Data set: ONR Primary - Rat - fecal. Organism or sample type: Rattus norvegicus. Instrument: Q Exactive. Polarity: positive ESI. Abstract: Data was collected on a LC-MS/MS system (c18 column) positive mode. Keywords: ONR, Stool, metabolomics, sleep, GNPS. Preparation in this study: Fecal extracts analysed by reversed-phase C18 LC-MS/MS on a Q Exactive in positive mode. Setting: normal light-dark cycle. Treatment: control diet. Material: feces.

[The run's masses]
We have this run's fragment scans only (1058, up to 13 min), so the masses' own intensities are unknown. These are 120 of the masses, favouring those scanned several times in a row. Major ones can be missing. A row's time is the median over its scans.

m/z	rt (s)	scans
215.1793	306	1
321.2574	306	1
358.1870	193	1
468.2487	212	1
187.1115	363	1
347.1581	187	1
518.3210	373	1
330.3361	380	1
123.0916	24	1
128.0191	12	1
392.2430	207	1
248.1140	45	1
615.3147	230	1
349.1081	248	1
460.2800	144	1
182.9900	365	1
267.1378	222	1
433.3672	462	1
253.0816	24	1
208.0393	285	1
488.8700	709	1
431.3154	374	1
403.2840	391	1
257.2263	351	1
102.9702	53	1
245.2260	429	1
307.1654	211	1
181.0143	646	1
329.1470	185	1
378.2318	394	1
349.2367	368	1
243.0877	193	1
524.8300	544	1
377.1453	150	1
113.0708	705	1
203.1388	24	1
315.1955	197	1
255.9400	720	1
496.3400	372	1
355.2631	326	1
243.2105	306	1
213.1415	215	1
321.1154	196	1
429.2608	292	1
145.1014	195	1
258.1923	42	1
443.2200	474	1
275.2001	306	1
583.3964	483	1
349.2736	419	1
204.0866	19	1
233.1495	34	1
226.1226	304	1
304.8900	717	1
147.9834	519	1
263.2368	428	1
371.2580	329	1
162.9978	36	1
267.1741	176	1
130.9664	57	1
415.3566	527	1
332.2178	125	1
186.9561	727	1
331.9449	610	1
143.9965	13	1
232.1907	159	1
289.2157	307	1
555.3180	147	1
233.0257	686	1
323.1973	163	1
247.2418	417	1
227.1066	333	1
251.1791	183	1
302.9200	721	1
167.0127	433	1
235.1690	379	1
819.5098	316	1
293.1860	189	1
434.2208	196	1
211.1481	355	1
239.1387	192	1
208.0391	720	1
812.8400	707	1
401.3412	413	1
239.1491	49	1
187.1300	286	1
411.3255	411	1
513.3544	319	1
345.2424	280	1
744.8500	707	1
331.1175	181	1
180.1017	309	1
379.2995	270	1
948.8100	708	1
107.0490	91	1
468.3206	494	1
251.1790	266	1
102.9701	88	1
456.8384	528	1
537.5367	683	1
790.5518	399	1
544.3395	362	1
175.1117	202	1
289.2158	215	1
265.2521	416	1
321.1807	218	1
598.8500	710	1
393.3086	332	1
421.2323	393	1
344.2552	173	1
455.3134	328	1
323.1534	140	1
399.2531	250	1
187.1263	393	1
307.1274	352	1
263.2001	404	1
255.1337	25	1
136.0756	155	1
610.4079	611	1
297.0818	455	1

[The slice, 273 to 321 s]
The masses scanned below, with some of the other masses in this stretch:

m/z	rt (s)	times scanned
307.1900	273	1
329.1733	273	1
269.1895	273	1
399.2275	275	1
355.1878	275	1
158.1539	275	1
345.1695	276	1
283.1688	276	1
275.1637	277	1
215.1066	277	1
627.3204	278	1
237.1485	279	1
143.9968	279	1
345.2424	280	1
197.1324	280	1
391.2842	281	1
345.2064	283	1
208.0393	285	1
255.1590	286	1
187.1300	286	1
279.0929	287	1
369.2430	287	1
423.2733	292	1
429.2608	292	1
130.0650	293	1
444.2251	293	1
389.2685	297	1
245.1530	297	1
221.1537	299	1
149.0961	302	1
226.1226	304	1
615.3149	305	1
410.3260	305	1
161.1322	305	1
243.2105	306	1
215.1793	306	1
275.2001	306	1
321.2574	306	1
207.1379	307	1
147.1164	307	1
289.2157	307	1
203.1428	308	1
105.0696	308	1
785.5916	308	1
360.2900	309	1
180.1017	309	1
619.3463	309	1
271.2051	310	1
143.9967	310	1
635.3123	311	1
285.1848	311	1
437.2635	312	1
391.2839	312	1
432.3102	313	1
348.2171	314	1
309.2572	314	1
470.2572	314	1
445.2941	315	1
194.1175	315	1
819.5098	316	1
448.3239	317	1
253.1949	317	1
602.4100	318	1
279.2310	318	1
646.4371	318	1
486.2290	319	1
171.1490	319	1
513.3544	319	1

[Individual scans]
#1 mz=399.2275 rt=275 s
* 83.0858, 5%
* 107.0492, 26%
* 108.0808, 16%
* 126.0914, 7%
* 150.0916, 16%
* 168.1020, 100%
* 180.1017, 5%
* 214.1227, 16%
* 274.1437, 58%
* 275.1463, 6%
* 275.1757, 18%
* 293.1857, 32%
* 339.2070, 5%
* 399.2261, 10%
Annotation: Likely formula C23H30N2O4 ([M+H]+, ion C23H31N2O4+).
Peaks: 83.0858: C6H11+; 107.0492: C7H7O+; 108.0808: C7H10N+; 126.0914: C7H12NO+; 150.0916: C9H12NO+; 168.1020: C9H14NO2+; 180.1017: C10H14NO2+; 214.1227: C14H16NO+; 274.1437: C16H20NO3+; 275.1757: C16H23N2O2+; 293.1857: C16H25N2O3+; 339.2070: C21H27N2O2+; 399.2261: C23H31N2O4+ (precursor)

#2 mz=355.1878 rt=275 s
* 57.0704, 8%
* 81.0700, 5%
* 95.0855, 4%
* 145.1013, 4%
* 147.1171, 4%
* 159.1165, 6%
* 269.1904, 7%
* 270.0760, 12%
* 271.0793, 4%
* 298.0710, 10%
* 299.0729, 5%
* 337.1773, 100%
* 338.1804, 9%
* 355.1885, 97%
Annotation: Likely formula C20H28O4 ([M+Na]+, ion C20H28NaO4+).
Peaks: 57.0704: C4H9+; 81.0700: C6H9+; 159.1165: C12H15+; 269.1904: C19H25O+; 337.1773: C20H26NaO3+; 355.1885: C20H28NaO4+ (precursor)

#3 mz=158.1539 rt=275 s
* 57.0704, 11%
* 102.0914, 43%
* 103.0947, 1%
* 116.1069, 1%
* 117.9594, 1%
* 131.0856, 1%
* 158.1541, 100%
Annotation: Likely formula C9H19NO ([M+H]+, ion C9H20NO+).
Peaks: 57.0704: C4H9+; 102.0914: C5H12NO+; 158.1541: C9H20NO+ (precursor)

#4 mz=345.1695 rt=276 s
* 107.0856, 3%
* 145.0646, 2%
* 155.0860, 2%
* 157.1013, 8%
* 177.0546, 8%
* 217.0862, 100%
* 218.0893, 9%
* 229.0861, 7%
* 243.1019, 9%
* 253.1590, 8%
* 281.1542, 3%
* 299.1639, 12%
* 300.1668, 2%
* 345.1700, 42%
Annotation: Ion formula C20H25O5+; adduct and structure open. Class: Prenol lipids.
Peaks: 157.1013: C12H13+; 177.0546: C10H9O3+; 217.0862: C13H13O3+; 229.0861: C14H13O3+; 243.1019: C15H15O3+; 253.1590: C18H21O+; 299.1639: C19H23O3+; 345.1700: C20H25O5+ (precursor)

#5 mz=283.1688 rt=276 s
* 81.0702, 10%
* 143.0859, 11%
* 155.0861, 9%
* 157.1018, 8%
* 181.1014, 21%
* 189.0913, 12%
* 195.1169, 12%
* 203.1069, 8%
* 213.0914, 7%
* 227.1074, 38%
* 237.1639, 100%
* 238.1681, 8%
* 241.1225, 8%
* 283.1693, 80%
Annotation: Ion formula C19H23O2+; adduct and structure open.
Peaks: 81.0702: C6H9+; 143.0859: C11H11+; 155.0861: C12H11+; 157.1018: C12H13+; 181.1014: C14H13+; 189.0913: C12H13O2+; 195.1169: C15H15+; 203.1069: C13H15O2+; 213.0914: C14H13O2+; 227.1074: C15H15O2+; 237.1639: C18H21+; 241.1225: C16H17O2+; 283.1693: C19H23O2+ (precursor)

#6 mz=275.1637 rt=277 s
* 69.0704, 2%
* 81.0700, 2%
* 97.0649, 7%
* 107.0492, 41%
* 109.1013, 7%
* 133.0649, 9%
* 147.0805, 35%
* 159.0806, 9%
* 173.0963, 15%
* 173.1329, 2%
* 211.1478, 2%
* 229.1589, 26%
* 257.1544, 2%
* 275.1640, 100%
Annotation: Likely formula C17H22O3 ([M+H]+, ion C17H23O3+).
Peaks: 69.0704: C5H9+; 81.0700: C6H9+; 97.0649: C6H9O+; 107.0492: C7H7O+; 109.1013: C8H13+; 133.0649: C9H9O+; 147.0805: C10H11O+; 159.0806: C11H11O+; 173.0963: C12H13O+; 173.1329: C13H17+; 211.1478: C16H19+; 229.1589: C16H21O+; 257.1544: C17H21O2+; 275.1640: C17H23O3+ (precursor)
Candidates for C17H22O3 [M+H]+, with the chance of each: Podocarpic acid, CC1(C(=O)O)CCCC2(C)c3cc(O)ccc3CCC12 0.57; 13-Hydroxy-8,11,13-podocarpatrien-18-oic acid, CC1(C(=O)O)CCCC2(C)c3ccc(O)cc3CCC12 0.09; CC12CCC(=O)C=C1CCC1C2=CCCC1(C)C(=O)O 0.07; something else 0.27

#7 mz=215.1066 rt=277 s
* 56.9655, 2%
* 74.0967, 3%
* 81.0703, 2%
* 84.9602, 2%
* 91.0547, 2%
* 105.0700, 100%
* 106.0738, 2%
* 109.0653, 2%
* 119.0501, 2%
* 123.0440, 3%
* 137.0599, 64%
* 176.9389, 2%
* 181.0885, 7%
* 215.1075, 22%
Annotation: Ion formula C14H15O2+; adduct and structure open. Class: Stilbenes.
Peaks: 105.0700: C8H9+; 137.0599: C8H9O2+; 215.1075: C14H15O2+ (precursor)

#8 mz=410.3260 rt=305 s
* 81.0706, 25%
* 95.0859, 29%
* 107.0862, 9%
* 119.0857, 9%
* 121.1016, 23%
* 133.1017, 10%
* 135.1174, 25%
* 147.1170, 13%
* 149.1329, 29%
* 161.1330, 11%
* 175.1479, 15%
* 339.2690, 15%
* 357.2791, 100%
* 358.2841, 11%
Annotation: Likely Deoxycholic acid, CC(CCC(=O)O)C1CCC2C3CCC4CC(O)CCC4(C)C3CC(O)C12C or a close isomer (C24H40O4, [M+NH4]+). Class: Steroids and steroid derivatives.
Peaks: 81.0706: C6H9+; 95.0859: C7H11+; 107.0862: C8H11+; 119.0857: C9H11+; 121.1016: C9H13+; 133.1017: C10H13+; 135.1174: C10H15+; 147.1170: C11H15+; 149.1329: C11H17+; 161.1330: C12H17+; 175.1479: C13H19+; 339.2690: C24H35O+; 357.2791: C24H37O2+
Candidates for C24H40O4 [M+NH4]+, with the chance of each: Deoxycholic acid, CC(CCC(=O)O)C1CCC2C3CCC4CC(O)CCC4(C)C3CC(O)C12C 0.19; Hyodeoxycholic acid, CC(CCC(=O)O)C1CCC2C3CC(O)C4CC(O)CCC4(C)C3CCC12C 0.08; ChenoDeoxyCholic acid, CC(CCC(=O)O)C1CCC2C3C(O)CC4CC(O)CCC4(C)C3CCC12C 0.08; CC(CCC(=O)O)C1CCC2C3CCC4CC(O)CCC4(C)C3C(O)CC12C 0.04; 11beta,12beta-Dihydroxy-5beta-cholan-24-oic Acid, CC(CCC(=O)O)C1CCC2C3CCC4CCCCC4(C)C3C(O)C(O)C12C 0.04; something else 0.57

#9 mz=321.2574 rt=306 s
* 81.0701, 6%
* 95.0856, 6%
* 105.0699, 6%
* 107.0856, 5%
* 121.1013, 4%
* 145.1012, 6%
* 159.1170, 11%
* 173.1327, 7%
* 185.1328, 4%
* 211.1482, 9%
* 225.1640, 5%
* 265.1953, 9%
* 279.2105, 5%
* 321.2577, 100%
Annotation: Tentative composition C24H33+. This scan alone may not settle the call.
Peaks: 81.0701: C6H9+; 95.0856: C7H11+; 105.0699: C8H9+; 107.0856: C8H11+; 121.1013: C9H13+; 145.1012: C11H13+; 159.1170: C12H15+; 173.1327: C13H17+; 185.1328: C14H17+; 211.1482: C16H19+; 225.1640: C17H21+; 265.1953: C20H25+; 279.2105: C21H27+; 321.2577: C24H33+ (precursor)
Candidates for C24H36O2 [M+H-2H2O]+, with the chance of each: CC12CCC(O)CC1=CC(O)C1C2CCC2(C)C(C3=CCCC3)CCC12 0.26; CC#CC(C)(O)C1CCC2C3CC=C4CC(O)CCC4(C)C3CCC21C 0.05; CC12CCC(C3=CCCC3)CC1=CC(O)C1C2CCC2(C)C(O)CCC12 0.05; C=CCC1(O)CC2C3CC=C4CC(O)CCC4(C)C3CCC2(C)C1=CC 0.03; something else 0.61

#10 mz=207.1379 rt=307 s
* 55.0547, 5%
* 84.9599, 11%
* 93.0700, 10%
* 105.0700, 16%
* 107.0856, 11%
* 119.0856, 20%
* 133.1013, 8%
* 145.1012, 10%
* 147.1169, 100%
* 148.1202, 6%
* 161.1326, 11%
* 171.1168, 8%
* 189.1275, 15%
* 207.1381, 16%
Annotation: Ion formula C13H19O2+; adduct and structure open.
Peaks: 55.0547: C4H7+; 93.0700: C7H9+; 105.0700: C8H9+; 107.0856: C8H11+; 119.0856: C9H11+; 133.1013: C10H13+; 145.1012: C11H13+; 147.1169: C11H15+; 161.1326: C12H17+; 171.1168: C13H15+; 189.1275: C13H17O+; 207.1381: C13H19O2+ (precursor)

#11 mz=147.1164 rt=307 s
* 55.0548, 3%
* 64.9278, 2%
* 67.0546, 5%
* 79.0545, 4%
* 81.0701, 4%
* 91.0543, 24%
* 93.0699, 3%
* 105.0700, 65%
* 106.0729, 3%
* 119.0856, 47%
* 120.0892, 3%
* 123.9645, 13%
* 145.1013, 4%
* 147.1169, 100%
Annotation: Ion formula C11H15+; adduct and structure open.
Peaks: 55.0548: C4H7+; 67.0546: C5H7+; 79.0545: C6H7+; 81.0701: C6H9+; 91.0543: C7H7+; 93.0699: C7H9+; 105.0700: C8H9+; 119.0856: C9H11+; 147.1169: C11H15+ (precursor)

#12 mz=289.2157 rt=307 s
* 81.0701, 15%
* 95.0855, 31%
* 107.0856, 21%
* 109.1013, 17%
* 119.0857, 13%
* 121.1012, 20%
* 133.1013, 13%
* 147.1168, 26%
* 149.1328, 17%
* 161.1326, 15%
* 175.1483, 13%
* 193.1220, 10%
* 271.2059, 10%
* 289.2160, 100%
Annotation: Ion formula C19H29O2+; adduct and structure open.
Peaks: 81.0701: C6H9+; 95.0855: C7H11+; 107.0856: C8H11+; 109.1013: C8H13+; 119.0857: C9H11+; 121.1012: C9H13+; 133.1013: C10H13+; 147.1168: C11H15+; 149.1328: C11H17+; 161.1326: C12H17+; 175.1483: C13H19+; 193.1220: C12H17O2+; 271.2059: C19H27O+; 289.2160: C19H29O2+ (precursor)

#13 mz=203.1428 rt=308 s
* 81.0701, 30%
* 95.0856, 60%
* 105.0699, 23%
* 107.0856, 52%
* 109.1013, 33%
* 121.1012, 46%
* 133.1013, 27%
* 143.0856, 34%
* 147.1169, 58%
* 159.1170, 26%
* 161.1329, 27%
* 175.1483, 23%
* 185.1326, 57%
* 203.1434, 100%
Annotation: Ion formula C14H19O+; adduct and structure open.
Peaks: 81.0701: C6H9+; 95.0856: C7H11+; 105.0699: C8H9+; 107.0856: C8H11+; 109.1013: C8H13+; 121.1012: C9H13+; 133.1013: C10H13+; 143.0856: C11H11+; 147.1169: C11H15+; 159.1170: C12H15+; 161.1329: C12H17+; 175.1483: C13H19+; 185.1326: C14H17+; 203.1434: C14H19O+ (precursor)

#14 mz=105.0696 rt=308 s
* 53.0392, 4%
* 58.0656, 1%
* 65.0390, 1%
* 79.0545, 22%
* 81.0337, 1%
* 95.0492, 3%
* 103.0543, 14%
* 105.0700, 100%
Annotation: Ion formula C8H9+; adduct and structure open.
Peaks: 53.0392: C4H5+; 65.0390: C5H5+; 79.0545: C6H7+; 105.0700: C8H9+ (precursor)

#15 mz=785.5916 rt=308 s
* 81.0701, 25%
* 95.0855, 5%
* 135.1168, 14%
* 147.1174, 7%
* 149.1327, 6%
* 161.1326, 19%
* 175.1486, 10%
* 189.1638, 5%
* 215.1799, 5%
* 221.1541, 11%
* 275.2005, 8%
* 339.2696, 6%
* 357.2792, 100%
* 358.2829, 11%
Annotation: Comes out with scan 8, and together they fit one molecule, C24H40O4, as [M+NH4]+ there and [2M+H]+ here. So this ion is probably C48H81O8+.
Peaks: 81.0701: C6H9+; 95.0855: C7H11+; 135.1168: C10H15+; 147.1174: C11H15+; 149.1327: C11H17+; 161.1326: C12H17+; 175.1486: C13H19+; 189.1638: C14H21+; 215.1799: C16H23+; 221.1541: C14H21O2+; 275.2005: C18H27O2+; 339.2696: C24H35O+; 357.2792: C24H37O2+

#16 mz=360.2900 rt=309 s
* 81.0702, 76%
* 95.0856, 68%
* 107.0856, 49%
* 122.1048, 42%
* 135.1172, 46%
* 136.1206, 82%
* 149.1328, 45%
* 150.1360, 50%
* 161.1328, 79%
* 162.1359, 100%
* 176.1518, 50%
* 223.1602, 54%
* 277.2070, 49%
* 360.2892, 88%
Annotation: Fragments with one fitting formula: 161.1328 C12H17+, 149.1328 C11H17+, 135.1172 C10H15+, 107.0856 C8H11+, 95.0856 C7H11+, 81.0702 C6H9+. Formula: undetermined. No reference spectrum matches.

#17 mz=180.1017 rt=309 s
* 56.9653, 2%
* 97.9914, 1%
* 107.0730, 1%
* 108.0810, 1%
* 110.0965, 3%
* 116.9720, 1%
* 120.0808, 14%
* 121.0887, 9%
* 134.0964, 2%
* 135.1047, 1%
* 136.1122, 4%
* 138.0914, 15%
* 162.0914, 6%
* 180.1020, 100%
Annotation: Ion formula C10H14NO2+; adduct and structure open.
Peaks: 110.0965: C7H12N+; 120.0808: C8H10N+; 121.0887: C8H11N+•; 134.0964: C9H12N+; 136.1122: C9H14N+; 138.0914: C8H12NO+; 162.0914: C10H12NO+; 180.1020: C10H14NO2+ (precursor)

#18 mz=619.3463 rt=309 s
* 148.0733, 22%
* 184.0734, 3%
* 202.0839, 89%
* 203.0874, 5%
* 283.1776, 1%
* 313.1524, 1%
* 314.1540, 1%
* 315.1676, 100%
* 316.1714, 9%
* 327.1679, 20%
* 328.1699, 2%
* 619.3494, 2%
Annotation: Likely Stercobilinogen, CCC1C(=O)NC(Cc2[nH]c(Cc3[nH]c(CC4NC(=O)C(C)C4CC)c(C)c3CCC(=O)O)c(CCC(=O)O)c2C)C1C (C33H48N4O6, [M+Na]+).
Peaks: 148.0733: C7H11NNaO+; 202.0839: C10H13NNaO2+; 619.3494: C33H48N4NaO6+ (precursor)
Candidates for C33H48N4O6 [M+Na]+, with the chance of each: Stercobilinogen, CCC1C(=O)NC(Cc2[nH]c(Cc3[nH]c(CC4NC(=O)C(C)C4CC)c(C)c3CCC(=O)O)c(CCC(=O)O)c2C)C1C 0.77; something else 0.23

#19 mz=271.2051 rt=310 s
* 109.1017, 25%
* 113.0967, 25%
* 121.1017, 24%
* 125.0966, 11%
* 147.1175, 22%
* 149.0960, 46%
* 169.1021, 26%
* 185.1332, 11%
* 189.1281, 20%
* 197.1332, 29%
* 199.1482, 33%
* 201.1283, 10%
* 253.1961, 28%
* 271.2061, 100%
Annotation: Ion formula C19H27O+; adduct and structure open.
Peaks: 109.1017: C8H13+; 113.0967: C7H13O+; 121.1017: C9H13+; 125.0966: C8H13O+; 147.1175: C11H15+; 149.0960: C10H13O+; 169.1021: C13H13+; 185.1332: C14H17+; 189.1281: C13H17O+; 197.1332: C15H17+; 199.1482: C15H19+; 201.1283: C14H17O+; 253.1961: C19H25+; 271.2061: C19H27O+ (precursor)

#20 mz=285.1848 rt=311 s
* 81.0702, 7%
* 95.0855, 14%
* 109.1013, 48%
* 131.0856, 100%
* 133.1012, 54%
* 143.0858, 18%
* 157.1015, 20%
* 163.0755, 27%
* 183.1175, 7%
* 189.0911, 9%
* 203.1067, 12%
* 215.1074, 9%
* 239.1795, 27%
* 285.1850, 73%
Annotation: Ion formula C19H25O2+; adduct and structure open.
Peaks: 81.0702: C6H9+; 95.0855: C7H11+; 109.1013: C8H13+; 131.0856: C10H11+; 133.1012: C10H13+; 143.0858: C11H11+; 157.1015: C12H13+; 163.0755: C10H11O2+; 183.1175: C14H15+; 189.0911: C12H13O2+; 203.1067: C13H15O2+; 215.1074: C14H15O2+; 239.1795: C18H23+; 285.1850: C19H25O2+ (precursor)

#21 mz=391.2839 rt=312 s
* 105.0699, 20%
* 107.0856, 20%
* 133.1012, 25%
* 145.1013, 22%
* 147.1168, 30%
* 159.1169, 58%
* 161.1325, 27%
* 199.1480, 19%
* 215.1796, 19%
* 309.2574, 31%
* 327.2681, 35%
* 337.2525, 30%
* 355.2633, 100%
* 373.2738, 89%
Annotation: Ion formula C24H39O4+; adduct and structure open. Class: Steroids and steroid derivatives.
Peaks: 105.0699: C8H9+; 107.0856: C8H11+; 133.1012: C10H13+; 145.1013: C11H13+; 147.1168: C11H15+; 159.1169: C12H15+; 161.1325: C12H17+; 199.1480: C15H19+; 215.1796: C16H23+; 309.2574: C23H33+; 327.2681: C23H35O+; 337.2525: C24H33O+; 355.2633: C24H35O2+; 373.2738: C24H37O3+

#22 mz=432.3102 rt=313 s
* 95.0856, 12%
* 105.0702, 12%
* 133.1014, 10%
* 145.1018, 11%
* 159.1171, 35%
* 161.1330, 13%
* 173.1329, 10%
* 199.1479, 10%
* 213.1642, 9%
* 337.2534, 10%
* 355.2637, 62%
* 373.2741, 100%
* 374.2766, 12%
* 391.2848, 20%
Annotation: Ion formula C26H42NO4+; adduct and structure open. Another ion of the same compound would help confirm this.
Peaks: 95.0856: C7H11+; 105.0702: C8H9+; 133.1014: C10H13+; 145.1018: C11H13+; 159.1171: C12H15+; 161.1330: C12H17+; 173.1329: C13H17+; 199.1479: C15H19+; 213.1642: C16H21+; 337.2534: C24H33O+; 355.2637: C24H35O2+; 373.2741: C24H37O3+; 391.2848: C24H39O4+

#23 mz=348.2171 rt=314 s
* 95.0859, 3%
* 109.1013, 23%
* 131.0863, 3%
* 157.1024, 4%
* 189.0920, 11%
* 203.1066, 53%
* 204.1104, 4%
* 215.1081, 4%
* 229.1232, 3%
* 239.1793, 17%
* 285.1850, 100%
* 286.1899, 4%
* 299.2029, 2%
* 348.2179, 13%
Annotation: Likely formula C20H26O4 ([M+NH4]+, ion C20H30NO4+). Class: Prenol lipids.
Peaks: 109.1013: C8H13+; 189.0920: C12H13O2+; 203.1066: C13H15O2+; 239.1793: C18H23+; 285.1850: C19H25O2+; 348.2179: C20H30NO4+ (precursor)
Candidates for C20H26O4 [M+NH4]+, with the chance of each: CC(C(=O)O)c1ccc2c(c1)CCC1C(C)(C(=O)O)CCCC21C 0.36; something else 0.64

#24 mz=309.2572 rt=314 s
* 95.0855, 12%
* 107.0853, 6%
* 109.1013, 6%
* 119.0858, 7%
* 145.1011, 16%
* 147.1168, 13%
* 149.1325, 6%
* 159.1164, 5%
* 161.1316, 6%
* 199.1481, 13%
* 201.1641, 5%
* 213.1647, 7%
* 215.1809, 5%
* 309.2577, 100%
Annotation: Ion formula C23H33+; adduct and structure open. This scan alone may not settle the call.
Peaks: 95.0855: C7H11+; 107.0853: C8H11+; 109.1013: C8H13+; 119.0858: C9H11+; 145.1011: C11H13+; 147.1168: C11H15+; 149.1325: C11H17+; 159.1164: C12H15+; 161.1316: C12H17+; 199.1481: C15H19+; 201.1641: C15H21+; 213.1647: C16H21+; 309.2577: C23H33+ (precursor)

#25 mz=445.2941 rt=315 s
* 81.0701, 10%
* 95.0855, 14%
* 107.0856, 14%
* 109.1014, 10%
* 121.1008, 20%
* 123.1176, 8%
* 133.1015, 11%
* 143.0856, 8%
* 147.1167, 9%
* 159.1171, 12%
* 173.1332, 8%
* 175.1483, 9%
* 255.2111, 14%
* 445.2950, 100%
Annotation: Tentative composition C27H41O5+.
Peaks: 81.0701: C6H9+; 95.0855: C7H11+; 107.0856: C8H11+; 109.1014: C8H13+; 121.1008: C9H13+; 123.1176: C9H15+; 133.1015: C10H13+; 143.0856: C11H11+; 147.1167: C11H15+; 159.1171: C12H15+; 173.1332: C13H17+; 175.1483: C13H19+; 255.2111: C19H27+; 445.2950: C27H41O5+ (precursor)
Candidates for C27H40O5 [M+H]+, with the chance of each: COC(=O)C(=O)CC(C)C1CCC2C3CC=C4CC(OC(C)=O)CCC4(C)C3CCC12C 0.10; COC=C1CC2(C)C(=CCC3C2CCC2(C)C(C(C)OC(C)=O)CCC32)CC1OC(C)=O 0.03; Chevalone D, CC(=O)C=C1OC2(C)CCC3C(C)(CCC4C(C)(C)C(OC(C)=O)CCC43C)C2CC1=O 0.03; something else 0.84

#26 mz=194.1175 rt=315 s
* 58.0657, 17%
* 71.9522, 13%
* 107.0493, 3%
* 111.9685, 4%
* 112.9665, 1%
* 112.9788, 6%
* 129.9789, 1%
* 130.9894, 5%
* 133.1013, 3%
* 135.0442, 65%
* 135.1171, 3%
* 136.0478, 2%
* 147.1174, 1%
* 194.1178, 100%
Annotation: Likely formula C11H16NO2 ([M]+, ion C11H16NO2+).
Peaks: 58.0657: C3H8N+; 107.0493: C7H7O+; 133.1013: C10H13+; 135.0442: C8H7O2+; 135.1171: C10H15+; 194.1178: C11H16NO2+ (precursor)
Candidates for C11H16NO2 [M]+, with the chance of each: (4-carboxyphenyl)methyl-trimethylazanium, C[N+](C)(C)Cc1ccc(C(=O)O)cc1 0.48; (3-carboxyphenyl)methyl-trimethylazanium, C[N+](C)(C)Cc1cccc(C(=O)O)c1 0.03; something else 0.49

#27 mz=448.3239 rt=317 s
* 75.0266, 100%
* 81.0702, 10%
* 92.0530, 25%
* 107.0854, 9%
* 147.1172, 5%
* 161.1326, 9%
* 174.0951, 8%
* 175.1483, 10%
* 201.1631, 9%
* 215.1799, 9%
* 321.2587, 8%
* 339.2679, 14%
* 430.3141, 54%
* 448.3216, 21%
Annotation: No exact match. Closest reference: Met-CDCA, CSCCC(NC(=O)CCC(C)C1CCC2C3C(O)CC4CC(O)CCC4(C)C3CCC12C)C(=O)O ([M+H-H2O]+ 506.3299), shifted by -58.0055 (-C2H2O2). That gives C27H46NO2S+. The scaffold is a hypothesis.
Peaks: 75.0266: C3H7S+; 81.0702: C6H9+; 92.0530: C3H10NS+; 107.0854: C8H11+; 147.1172: C11H15+; 161.1326: C12H17+; 174.0951: C8H16NOS+; 175.1483: C13H19+; 201.1631: C15H21+; 215.1799: C16H23+; 321.2587: C24H33+; 339.2679: C24H35O+; 430.3141: C27H44NOS+; 448.3216: C27H46NO2S+ (precursor)

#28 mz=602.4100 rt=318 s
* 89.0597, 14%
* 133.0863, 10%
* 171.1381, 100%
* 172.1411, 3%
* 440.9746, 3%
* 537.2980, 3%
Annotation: [M+NH4]+ of C28H56O12; best candidate, uncertain: CCCCCCCC(=O)OCCOCCOCCOCCOCCOCCOCCOCCOCCOCCO.
Peaks: 89.0597: C4H9O2+; 133.0863: C6H13O3+; 171.1381: C10H19O2+
Candidates for C28H56O12 [M+NH4]+, with the chance of each: CCCCCCCC(=O)OCCOCCOCCOCCOCCOCCOCCOCCOCCOCCO 0.58; CCCCC(CC)C(=O)OCCOCCOCCOCCOCCOCCOCCOCCOCCOCCO 0.19; something else 0.23

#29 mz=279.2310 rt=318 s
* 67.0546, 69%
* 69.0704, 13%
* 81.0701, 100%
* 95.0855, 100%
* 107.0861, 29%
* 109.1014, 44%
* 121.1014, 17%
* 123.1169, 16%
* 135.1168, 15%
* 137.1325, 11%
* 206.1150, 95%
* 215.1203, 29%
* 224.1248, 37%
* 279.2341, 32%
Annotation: Ion formula C18H31O2+; adduct and structure open. Class: Fatty Acyls.
Peaks: 67.0546: C5H7+; 69.0704: C5H9+; 81.0701: C6H9+; 95.0855: C7H11+; 107.0861: C8H11+; 109.1014: C8H13+; 121.1014: C9H13+; 123.1169: C9H15+; 135.1168: C10H15+; 137.1325: C10H17+; 279.2341: C18H31O2+ (precursor)

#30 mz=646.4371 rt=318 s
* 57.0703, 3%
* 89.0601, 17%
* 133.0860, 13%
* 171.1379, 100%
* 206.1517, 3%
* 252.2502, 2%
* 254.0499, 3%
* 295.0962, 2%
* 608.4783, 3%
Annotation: Likely CCCCCCCC(=O)OCCOCCOCCOCCOCCOCCOCCOCCOCCOCCOCCO (C30H60O13, [M+NH4]+). Class: Fatty Acyls.
Peaks: 89.0601: C4H9O2+; 133.0860: C6H13O3+; 171.1379: C10H19O2+
Candidates for C30H60O13 [M+NH4]+, with the chance of each: CCCCCCCC(=O)OCCOCCOCCOCCOCCOCCOCCOCCOCCOCCOCCO 0.72; CCCCC(CC)C(=O)OCCOCCOCCOCCOCCOCCOCCOCCOCCOCCOCCO 0.07; something else 0.21

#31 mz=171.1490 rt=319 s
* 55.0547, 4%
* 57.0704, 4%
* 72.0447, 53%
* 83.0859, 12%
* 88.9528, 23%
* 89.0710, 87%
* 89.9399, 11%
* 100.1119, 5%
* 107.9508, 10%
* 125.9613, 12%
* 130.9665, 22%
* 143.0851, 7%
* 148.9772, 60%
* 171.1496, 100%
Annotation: Ion formula C9H19N2O+; adduct and structure open.
Peaks: 55.0547: C4H7+; 57.0704: C4H9+; 72.0447: C3H6NO+; 83.0859: C6H11+; 89.0710: C3H9N2O+; 100.1119: C6H14N+; 171.1496: C9H19N2O+ (precursor)
Candidates for C9H18N2O [M+H]+, with the chance of each: 3-Cyclohexyl-1,1-dimethylurea, CN(C)C(=O)NC1CCCCC1 0.37; something else 0.63

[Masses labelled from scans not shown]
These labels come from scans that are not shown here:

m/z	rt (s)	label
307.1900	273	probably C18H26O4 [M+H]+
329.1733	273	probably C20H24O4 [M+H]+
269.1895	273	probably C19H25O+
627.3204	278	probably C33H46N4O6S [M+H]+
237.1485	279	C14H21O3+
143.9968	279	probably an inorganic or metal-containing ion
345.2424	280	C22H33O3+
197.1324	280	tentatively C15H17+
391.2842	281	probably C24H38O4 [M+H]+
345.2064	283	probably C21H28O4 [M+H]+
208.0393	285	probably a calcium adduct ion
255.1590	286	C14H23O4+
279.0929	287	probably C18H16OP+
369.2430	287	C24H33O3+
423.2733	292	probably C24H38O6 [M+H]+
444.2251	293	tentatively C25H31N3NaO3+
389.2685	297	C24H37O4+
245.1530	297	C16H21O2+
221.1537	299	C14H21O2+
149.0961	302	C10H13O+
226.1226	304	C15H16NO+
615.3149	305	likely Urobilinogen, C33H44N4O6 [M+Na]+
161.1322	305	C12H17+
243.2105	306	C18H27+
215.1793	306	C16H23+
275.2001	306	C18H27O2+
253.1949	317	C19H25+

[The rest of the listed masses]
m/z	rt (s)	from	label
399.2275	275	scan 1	probably C23H30N2O4 [M+H]+
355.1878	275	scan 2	probably C20H28O4 [M+Na]+
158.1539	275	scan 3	probably C9H19NO [M+H]+
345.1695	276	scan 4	C20H25O5+
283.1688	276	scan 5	C19H23O2+
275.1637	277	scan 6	probably C17H22O3 [M+H]+
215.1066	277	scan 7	C14H15O2+
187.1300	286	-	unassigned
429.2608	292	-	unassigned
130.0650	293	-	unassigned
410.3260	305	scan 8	likely Deoxycholic acid or an isomer, C24H40O4 [M+NH4]+
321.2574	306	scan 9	tentatively C24H33+
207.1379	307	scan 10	C13H19O2+
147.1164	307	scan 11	C11H15+
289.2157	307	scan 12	C19H29O2+
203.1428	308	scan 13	C14H19O+
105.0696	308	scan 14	C8H9+
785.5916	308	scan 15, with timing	probably [2M+H]+ of the molecule that gives 410.3260 (likely Deoxycholic acid or an isomer)
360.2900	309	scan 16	unassigned
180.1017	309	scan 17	C10H14NO2+
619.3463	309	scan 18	likely Stercobilinogen, C33H48N4O6 [M+Na]+
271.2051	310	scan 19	C19H27O+
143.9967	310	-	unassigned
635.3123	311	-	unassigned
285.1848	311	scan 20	C19H25O2+
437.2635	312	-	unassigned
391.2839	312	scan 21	C24H39O4+
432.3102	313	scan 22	probably C26H42NO4+
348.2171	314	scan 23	probably C20H26O4 [M+NH4]+
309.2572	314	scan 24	probably C23H33+
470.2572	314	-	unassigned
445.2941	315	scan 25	tentatively C27H41O5+
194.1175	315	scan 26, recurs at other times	probably C11H16NO2 [M]+ (perhaps background, or a peak's tail)
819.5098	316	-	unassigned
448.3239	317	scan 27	C27H46NO2S+
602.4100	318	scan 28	tentatively CCCCCCCC(=O)OCCOCCOCCOCCOCCOCCOCCOCCOCCOCCO, C28H56O12 [M+NH4]+, usually a lab contaminant
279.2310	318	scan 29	C18H31O2+
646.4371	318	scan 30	likely CCCCCCCC(=O)OCCOCCOCCOCCOCCOCCOCCOCCOCCOCCOCCO, C30H60O13 [M+NH4]+, usually a lab contaminant
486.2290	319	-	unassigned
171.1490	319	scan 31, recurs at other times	C9H19N2O+ (perhaps background, or a peak's tail)
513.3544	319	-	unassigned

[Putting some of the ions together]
- At 305 s, 2 masses probably come from one molecule, likely Deoxycholic acid or an isomer (C24H40O4): 410.3260 [M+NH4]+ and 785.5916 [2M+H]+.